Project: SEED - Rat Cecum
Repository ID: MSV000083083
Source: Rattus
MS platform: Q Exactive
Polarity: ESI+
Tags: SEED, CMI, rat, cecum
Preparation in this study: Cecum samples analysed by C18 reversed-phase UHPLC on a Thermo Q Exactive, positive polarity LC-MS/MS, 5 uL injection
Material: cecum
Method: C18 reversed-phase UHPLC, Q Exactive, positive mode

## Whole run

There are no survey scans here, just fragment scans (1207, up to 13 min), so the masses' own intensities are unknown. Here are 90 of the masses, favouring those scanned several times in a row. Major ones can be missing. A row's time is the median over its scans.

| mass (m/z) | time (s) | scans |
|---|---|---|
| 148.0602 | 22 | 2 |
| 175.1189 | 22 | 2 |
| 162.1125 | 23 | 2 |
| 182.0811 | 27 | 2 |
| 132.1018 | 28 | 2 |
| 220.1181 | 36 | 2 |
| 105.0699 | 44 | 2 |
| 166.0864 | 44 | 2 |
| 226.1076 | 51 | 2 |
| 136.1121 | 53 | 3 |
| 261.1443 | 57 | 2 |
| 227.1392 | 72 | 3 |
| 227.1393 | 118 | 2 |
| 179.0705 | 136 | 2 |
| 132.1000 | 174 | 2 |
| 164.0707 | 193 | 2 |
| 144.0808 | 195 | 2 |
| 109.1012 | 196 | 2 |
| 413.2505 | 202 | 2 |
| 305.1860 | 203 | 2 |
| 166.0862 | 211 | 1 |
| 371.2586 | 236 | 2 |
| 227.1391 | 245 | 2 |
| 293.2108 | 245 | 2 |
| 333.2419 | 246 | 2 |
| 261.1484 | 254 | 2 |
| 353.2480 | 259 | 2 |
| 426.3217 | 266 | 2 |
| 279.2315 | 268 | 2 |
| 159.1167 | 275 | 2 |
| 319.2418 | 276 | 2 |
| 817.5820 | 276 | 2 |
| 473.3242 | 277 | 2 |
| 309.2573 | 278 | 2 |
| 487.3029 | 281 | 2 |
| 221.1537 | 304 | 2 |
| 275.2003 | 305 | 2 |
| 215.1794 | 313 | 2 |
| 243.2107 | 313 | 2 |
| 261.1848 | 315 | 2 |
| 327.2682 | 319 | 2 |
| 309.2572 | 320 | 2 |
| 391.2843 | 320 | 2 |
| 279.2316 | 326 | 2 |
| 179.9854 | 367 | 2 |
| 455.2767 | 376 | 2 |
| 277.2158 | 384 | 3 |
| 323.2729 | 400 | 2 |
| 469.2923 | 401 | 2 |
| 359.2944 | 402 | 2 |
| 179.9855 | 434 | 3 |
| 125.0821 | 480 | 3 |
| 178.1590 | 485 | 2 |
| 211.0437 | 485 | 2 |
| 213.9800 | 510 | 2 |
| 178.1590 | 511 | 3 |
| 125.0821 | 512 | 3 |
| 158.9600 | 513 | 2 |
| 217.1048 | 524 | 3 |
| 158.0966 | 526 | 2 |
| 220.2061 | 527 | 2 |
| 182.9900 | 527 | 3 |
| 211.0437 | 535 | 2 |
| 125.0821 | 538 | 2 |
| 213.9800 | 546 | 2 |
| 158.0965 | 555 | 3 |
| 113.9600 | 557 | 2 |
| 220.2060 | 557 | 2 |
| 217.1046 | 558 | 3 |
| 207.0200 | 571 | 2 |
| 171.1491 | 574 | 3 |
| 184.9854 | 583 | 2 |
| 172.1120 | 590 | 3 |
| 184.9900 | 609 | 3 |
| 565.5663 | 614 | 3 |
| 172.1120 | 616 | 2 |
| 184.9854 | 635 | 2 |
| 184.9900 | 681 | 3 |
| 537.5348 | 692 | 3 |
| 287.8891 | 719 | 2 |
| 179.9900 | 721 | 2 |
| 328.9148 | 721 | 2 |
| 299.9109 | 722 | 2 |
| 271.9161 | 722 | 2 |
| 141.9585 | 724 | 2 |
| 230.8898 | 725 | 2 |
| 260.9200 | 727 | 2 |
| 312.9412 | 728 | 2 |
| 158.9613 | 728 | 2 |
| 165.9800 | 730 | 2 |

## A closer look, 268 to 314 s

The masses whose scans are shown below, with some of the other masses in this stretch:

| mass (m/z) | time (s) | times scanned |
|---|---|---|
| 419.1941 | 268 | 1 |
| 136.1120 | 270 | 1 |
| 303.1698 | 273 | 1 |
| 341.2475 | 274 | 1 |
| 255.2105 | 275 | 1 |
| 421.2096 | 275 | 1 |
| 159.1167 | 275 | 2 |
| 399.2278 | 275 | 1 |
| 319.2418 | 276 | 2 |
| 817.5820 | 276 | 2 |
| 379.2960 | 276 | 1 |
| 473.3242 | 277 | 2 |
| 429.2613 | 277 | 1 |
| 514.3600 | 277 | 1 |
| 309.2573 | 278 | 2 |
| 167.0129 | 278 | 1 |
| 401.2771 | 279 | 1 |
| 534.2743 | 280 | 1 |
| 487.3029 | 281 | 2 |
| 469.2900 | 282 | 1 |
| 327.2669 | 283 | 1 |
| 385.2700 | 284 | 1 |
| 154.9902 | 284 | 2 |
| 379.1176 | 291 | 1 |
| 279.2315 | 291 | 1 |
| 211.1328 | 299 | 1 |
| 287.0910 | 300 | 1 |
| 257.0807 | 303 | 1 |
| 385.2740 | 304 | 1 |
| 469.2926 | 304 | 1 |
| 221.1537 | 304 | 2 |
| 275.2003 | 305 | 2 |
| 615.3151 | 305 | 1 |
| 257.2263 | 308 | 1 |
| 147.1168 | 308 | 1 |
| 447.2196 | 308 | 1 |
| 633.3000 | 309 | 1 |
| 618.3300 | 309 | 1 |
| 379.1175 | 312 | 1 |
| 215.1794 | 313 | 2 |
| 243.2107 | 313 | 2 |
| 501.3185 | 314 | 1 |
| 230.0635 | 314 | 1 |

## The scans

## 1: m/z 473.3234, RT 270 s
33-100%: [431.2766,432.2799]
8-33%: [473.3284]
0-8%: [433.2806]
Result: Tentatively CC(C)OC(=O)CCC(C)C1CCC2C3C(O)CC4CC(O)CCC4(C)C3CC(O)C12C or a related isomer (C27H46O5, [M+Na]+). (p = 0.51).
Possible structures for C27H46O5 [M+Na]+ (probability):
  CC(C)OC(=O)CCC(C)C1CCC2C3C(O)CC4CC(O)CCC4(C)C3CC(O)C12C, p=0.21
  CC(C)OC(=O)CCC(C)C1CCC2C3C(O)C(O)C4CC(O)CCC4(C)C3CCC12C, p=0.20
  CC(C)OC1CC2CC(O)CCC2(C)C2CC(O)C3(C)C(C(C)CCC(=O)O)CCC3C12, p=0.04
  something else, p=0.55
Peak formulas, by exact mass:
  473.3284 = C27H46NaO5+ (precursor)
  431.2766 = C24H40NaO5+

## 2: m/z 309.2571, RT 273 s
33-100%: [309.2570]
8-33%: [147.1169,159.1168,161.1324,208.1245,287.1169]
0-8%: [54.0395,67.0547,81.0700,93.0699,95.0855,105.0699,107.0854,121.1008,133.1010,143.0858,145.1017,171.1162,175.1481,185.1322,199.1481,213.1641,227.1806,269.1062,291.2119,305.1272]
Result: The ion is C23H33+. Another ion of the same compound would help confirm this. (p = 0.92).
Peak formulas, by exact mass:
  309.2570 = C23H33+ (precursor)
  213.1641 = C16H21+
  199.1481 = C15H19+
  185.1322 = C14H17+
  175.1481 = C13H19+
  171.1162 = C13H15+
  161.1324 = C12H17+
  159.1168 = C12H15+
  147.1169 = C11H15+
  145.1017 = C11H13+
  143.0858 = C11H11+
  133.1010 = C10H13+
  121.1008 = C9H13+
  107.0854 = C8H11+
  105.0699 = C8H9+
  95.0855 = C7H11+
  93.0699 = C7H9+
  81.0700 = C6H9+
  67.0547 = C5H7+

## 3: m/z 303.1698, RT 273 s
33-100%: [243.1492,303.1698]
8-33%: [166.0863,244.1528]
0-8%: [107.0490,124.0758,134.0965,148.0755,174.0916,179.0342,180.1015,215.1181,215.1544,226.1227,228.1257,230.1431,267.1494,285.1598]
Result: Tentatively CCC1=C(C)C(=O)NC1=Cc1[nH]c(C)c(CCC(=O)O)c1C or a related isomer (C17H22N2O3, [M+H]+). (p = 0.52). Class: Tetrapyrroles and derivatives.
Possible structures for C17H22N2O3 [M+H]+ (probability):
  CCC1=C(C)C(=O)NC1=Cc1[nH]c(C)c(CCC(=O)O)c1C, p=0.29
  CCC1=C(CC)C(=Cc2[nH]cc(CCC(=O)O)c2C)NC1=O, p=0.05
  CCC1=C(C)C(=O)NC1=Cc1cc(C)c(CCCC(=O)O)[nH]1, p=0.04
  something else, p=0.62
Peak formulas, by exact mass:
  303.1698 = C17H23N2O3+ (precursor)
  285.1598 = C17H21N2O2+
  243.1492 = C15H19N2O+
  180.1015 = C10H14NO2+
  166.0863 = C9H12NO2+
  148.0755 = C9H10NO+
  124.0758 = C7H10NO+

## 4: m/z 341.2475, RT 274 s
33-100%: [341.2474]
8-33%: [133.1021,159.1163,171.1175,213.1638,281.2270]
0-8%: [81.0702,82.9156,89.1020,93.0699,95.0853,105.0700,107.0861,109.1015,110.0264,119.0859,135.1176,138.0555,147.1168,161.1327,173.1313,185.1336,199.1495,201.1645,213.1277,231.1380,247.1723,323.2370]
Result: C23H33O2+; most likely C23H36O4 as [M+H-2H2O]+. No structure assigned. (p = 0.81). Class: Steroids and steroid derivatives.
Possible structures for C23H36O4 [M+H-2H2O]+ (probability):
  CC(CC(=O)O)C1CCC2C3C=CC4CC(O)CCC4(C)C3CC(O)C12C, p=0.08
  CC(CC(=O)O)C1C=CC2C3C(O)CC4CC(O)CCC4(C)C3CCC12C (in silico), p=0.03
  something else, p=0.89
Peak formulas, by exact mass:
  341.2474 = C23H33O2+ (precursor)
  323.2370 = C23H31O+
  281.2270 = C21H29+
  231.1380 = C15H19O2+
  213.1638 = C16H21+
  213.1277 = C15H17O+
  201.1645 = C15H21+
  171.1175 = C13H15+
  161.1327 = C12H17+
  159.1163 = C12H15+
  147.1168 = C11H15+
  135.1176 = C10H15+
  133.1021 = C10H13+
  119.0859 = C9H11+
  109.1015 = C8H13+
  107.0861 = C8H11+
  105.0700 = C8H9+
  95.0853 = C7H11+
  93.0699 = C7H9+
  81.0702 = C6H9+

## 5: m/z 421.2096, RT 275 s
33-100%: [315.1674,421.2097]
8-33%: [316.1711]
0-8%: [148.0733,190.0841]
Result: C23H30N2NaO4+; most likely C23H30N2O4 as [M+Na]+. No structure assigned. (p = 0.76).
Peak formulas, by exact mass:
  421.2097 = C23H30N2NaO4+ (precursor)
  315.1674 = C16H24N2NaO3+
  148.0733 = C7H11NNaO+

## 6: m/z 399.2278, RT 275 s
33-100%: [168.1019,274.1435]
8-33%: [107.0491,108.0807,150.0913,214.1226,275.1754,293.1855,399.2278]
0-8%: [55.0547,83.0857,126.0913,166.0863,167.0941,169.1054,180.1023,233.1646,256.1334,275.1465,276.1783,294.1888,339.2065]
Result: Appears at about the same time as scan 5, and the two masses fit one molecule, C23H30N2O4, as [M+Na]+ there and [M+H]+ here. The ion is then C23H31N2O4+.
Peak formulas, by exact mass:
  399.2278 = C23H31N2O4+ (precursor)
  339.2065 = C21H27N2O2+
  293.1855 = C16H25N2O3+
  275.1754 = C16H23N2O2+
  274.1435 = C16H20NO3+
  256.1334 = C16H18NO2+
  214.1226 = C14H16NO+
  180.1023 = C10H14NO2+
  168.1019 = C9H14NO2+
  150.0913 = C9H12NO+
  126.0913 = C7H12NO+
  108.0807 = C7H10N+
  107.0491 = C7H7O+
  83.0857 = C6H11+

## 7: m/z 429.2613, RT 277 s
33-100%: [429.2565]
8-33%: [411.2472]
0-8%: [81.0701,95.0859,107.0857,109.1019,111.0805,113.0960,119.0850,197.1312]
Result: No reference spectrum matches. Formula: undetermined. Fragments with one fitting formula: 113.0960 C7H13O+, 111.0805 C7H11O+, 107.0857 C8H11+, 95.0859 C7H11+, 81.0701 C6H9+.

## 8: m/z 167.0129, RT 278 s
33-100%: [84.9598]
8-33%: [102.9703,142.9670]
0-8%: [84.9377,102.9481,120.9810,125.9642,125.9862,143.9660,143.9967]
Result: Reads as inorganic or metal-containing ion. (p = 0.80)

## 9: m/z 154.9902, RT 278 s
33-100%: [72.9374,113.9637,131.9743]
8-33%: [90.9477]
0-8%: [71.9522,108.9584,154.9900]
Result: Reads as inorganic or metal-containing ion. (p = 0.80)

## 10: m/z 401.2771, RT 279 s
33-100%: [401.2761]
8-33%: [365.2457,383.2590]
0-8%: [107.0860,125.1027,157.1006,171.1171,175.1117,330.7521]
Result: The ion is C22H38N2NaO3+. Another ion of the same compound would help confirm this.

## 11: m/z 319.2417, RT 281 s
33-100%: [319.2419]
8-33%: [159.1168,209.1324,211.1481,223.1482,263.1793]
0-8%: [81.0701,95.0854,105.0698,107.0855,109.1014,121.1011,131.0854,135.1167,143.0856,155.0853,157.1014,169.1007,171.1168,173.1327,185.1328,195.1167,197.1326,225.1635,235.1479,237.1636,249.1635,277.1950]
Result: Best ion formula, uncertain: C24H31+. (p = 0.77).
Peak formulas, by exact mass:
  319.2419 = C24H31+ (precursor)
  277.1950 = C21H25+
  263.1793 = C20H23+
  249.1635 = C19H21+
  237.1636 = C18H21+
  235.1479 = C18H19+
  225.1635 = C17H21+
  223.1482 = C17H19+
  211.1481 = C16H19+
  209.1324 = C16H17+
  197.1326 = C15H17+
  195.1167 = C15H15+
  185.1328 = C14H17+
  173.1327 = C13H17+
  171.1168 = C13H15+
  169.1007 = C13H13+
  159.1168 = C12H15+
  157.1014 = C12H13+
  155.0853 = C12H11+
  143.0856 = C11H11+
  135.1167 = C10H15+
  131.0854 = C10H11+
  121.1011 = C9H13+
  109.1014 = C8H13+
  107.0855 = C8H11+
  105.0698 = C8H9+
  95.0854 = C7H11+
  81.0701 = C6H9+

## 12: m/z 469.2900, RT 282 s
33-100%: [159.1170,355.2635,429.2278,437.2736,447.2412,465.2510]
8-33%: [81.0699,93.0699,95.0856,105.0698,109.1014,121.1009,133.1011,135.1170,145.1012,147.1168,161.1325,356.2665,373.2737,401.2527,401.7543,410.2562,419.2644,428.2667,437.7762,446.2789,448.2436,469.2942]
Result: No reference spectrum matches. Formula: undetermined. Fragments with one fitting formula: 161.1325 C12H17+, 159.1170 C12H15+, 147.1168 C11H15+, 145.1012 C11H13+, 135.1170 C10H15+, 133.1011 C10H13+, 121.1009 C9H13+, 109.1014 C8H13+, 105.0698 C8H9+, 95.0856 C7H11+, 93.0699 C7H9+, 81.0699 C6H9+.

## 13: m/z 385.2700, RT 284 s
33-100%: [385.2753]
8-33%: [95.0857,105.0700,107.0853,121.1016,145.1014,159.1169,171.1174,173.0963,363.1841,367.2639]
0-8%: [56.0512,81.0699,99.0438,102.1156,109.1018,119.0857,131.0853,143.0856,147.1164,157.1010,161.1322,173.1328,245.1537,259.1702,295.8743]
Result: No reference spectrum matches. Formula: undetermined. Fragments with one fitting formula: 173.1328 C13H17+, 161.1322 C12H17+, 159.1169 C12H15+, 157.1010 C12H13+, 147.1164 C11H15+, 145.1014 C11H13+, 143.0856 C11H11+, 131.0853 C10H11+, 121.1016 C9H13+, 119.0857 C9H11+, 107.0853 C8H11+, 105.0700 C8H9+, 99.0438 C5H7O2+, 95.0857 C7H11+, 81.0699 C6H9+.

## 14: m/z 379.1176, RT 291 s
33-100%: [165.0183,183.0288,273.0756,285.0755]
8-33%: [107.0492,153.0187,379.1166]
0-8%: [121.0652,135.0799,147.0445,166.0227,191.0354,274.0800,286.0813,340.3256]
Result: The ion is C22H19O6+. (p = 1.00). Class: Diarylheptanoids.
Peak formulas, by exact mass:
  379.1166 = C22H19O6+ (precursor)
  285.0755 = C16H13O5+
  273.0756 = C15H13O5+
  183.0288 = C8H7O5+
  165.0183 = C8H5O4+
  153.0187 = C7H5O4+
  121.0652 = C8H9O+
  107.0492 = C7H7O+

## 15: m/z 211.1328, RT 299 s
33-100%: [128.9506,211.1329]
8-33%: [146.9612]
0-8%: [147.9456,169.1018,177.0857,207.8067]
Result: Best ion formula, uncertain: C12H19O3+. This scan alone may not settle the call.

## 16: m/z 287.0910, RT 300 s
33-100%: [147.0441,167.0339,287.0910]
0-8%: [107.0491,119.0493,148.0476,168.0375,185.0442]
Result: Sakuranetin, C16H14O5, [M+H]+, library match (level 2). SMILES COc1cc(O)c2c(c1)OC(c1ccc(O)cc1)CC2=O.
Peak formulas, by exact mass:
  287.0910 = C16H15O5+ (precursor)
  167.0339 = C8H7O4+
  147.0441 = C9H7O2+
  119.0493 = C8H7O+

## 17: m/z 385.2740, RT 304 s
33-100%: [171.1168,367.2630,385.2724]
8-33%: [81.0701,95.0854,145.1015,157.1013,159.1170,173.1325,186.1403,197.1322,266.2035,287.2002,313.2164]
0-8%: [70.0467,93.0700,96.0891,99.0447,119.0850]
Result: The ion is C25H37O3+. (p = 1.00). Class: Steroids and steroid derivatives.
Peak formulas, by exact mass:
  385.2724 = C25H37O3+ (precursor)
  367.2630 = C25H35O2+
  313.2164 = C21H29O2+
  287.2002 = C19H27O2+
  266.2035 = C20H26+•
  197.1322 = C15H17+
  186.1403 = C14H18+•
  173.1325 = C13H17+
  171.1168 = C13H15+
  159.1170 = C12H15+
  157.1013 = C12H13+
  145.1015 = C11H13+
  119.0850 = C9H11+
  99.0447 = C5H7O2+
  95.0854 = C7H11+
  93.0700 = C7H9+
  81.0701 = C6H9+

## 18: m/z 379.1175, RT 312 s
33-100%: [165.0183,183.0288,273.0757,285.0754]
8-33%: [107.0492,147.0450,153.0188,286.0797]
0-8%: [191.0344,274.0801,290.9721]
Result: The ion is C22H19O6+. (p = 1.00). Class: Diarylheptanoids.
Peak formulas, by exact mass:
  285.0754 = C16H13O5+
  273.0757 = C15H13O5+
  191.0344 = C10H7O4+
  183.0288 = C8H7O5+
  165.0183 = C8H5O4+
  153.0188 = C7H5O4+
  147.0450 = C9H7O2+
  107.0492 = C7H7O+

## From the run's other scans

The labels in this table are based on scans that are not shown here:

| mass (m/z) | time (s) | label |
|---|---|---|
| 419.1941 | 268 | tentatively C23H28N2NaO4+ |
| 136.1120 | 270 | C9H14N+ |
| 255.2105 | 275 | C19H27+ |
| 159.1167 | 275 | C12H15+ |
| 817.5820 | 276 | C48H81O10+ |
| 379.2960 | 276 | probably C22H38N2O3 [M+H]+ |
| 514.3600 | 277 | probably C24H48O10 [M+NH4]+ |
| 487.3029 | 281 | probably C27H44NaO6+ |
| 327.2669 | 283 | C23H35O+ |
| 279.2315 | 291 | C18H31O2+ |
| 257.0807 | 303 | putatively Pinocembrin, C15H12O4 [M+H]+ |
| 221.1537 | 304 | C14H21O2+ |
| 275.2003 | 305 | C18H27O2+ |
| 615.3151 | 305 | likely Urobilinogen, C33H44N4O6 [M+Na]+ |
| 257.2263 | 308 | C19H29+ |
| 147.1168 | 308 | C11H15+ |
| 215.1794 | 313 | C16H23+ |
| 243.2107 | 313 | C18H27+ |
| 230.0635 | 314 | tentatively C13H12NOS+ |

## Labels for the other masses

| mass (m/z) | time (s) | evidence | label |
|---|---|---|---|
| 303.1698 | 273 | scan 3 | tentatively CCC1=C(C)C(=O)NC1=Cc1[nH]c(C)c(CCC(=O)O)c1C or an isomer, C17H22N2O3 [M+H]+ |
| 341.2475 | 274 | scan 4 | probably C23H36O4 [M+H-2H2O]+ |
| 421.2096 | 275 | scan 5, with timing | probably [M+Na]+ of the molecule that gives 399.2278 (C23H30N2O4) |
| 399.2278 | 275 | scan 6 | probably C23H30N2O4 [M+H]+ |
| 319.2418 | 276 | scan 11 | tentatively C24H31+ |
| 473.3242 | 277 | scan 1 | tentatively CC(C)OC(=O)CCC(C)C1CCC2C3C(O)CC4CC(O)CCC4(C)C3CC(O)C12C or an isomer, C27H46O5 [M+Na]+ |
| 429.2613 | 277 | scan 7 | no label |
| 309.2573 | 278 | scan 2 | probably C23H33+ |
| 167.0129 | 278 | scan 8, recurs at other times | probably an inorganic or metal-containing ion (perhaps background, or a peak's tail) |
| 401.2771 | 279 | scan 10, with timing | probably [M+Na]+ of the molecule that gives 379.2960 (C22H38N2O3) |
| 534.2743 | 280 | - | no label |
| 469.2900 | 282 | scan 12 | no label |
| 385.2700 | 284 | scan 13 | no label |
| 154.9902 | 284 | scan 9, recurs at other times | probably an inorganic or metal-containing ion (perhaps background, or a peak's tail) |
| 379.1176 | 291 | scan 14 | C22H19O6+ |
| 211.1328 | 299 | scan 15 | tentatively C12H19O3+ |
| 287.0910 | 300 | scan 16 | putatively Sakuranetin, C16H14O5 [M+H]+ |
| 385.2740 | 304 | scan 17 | C25H37O3+ |
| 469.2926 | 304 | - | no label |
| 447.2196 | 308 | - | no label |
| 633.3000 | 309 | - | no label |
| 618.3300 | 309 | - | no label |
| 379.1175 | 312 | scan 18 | C22H19O6+ |
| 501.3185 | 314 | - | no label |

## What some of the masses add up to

- At 275 s, 2 masses probably come from one molecule, C23H30N2O4: 399.2278 [M+H]+ and 421.2096 [M+Na]+.
- At 276 s, 2 masses probably come from one molecule, C22H38N2O3: 379.2960 [M+H]+ and 401.2771 [M+Na]+.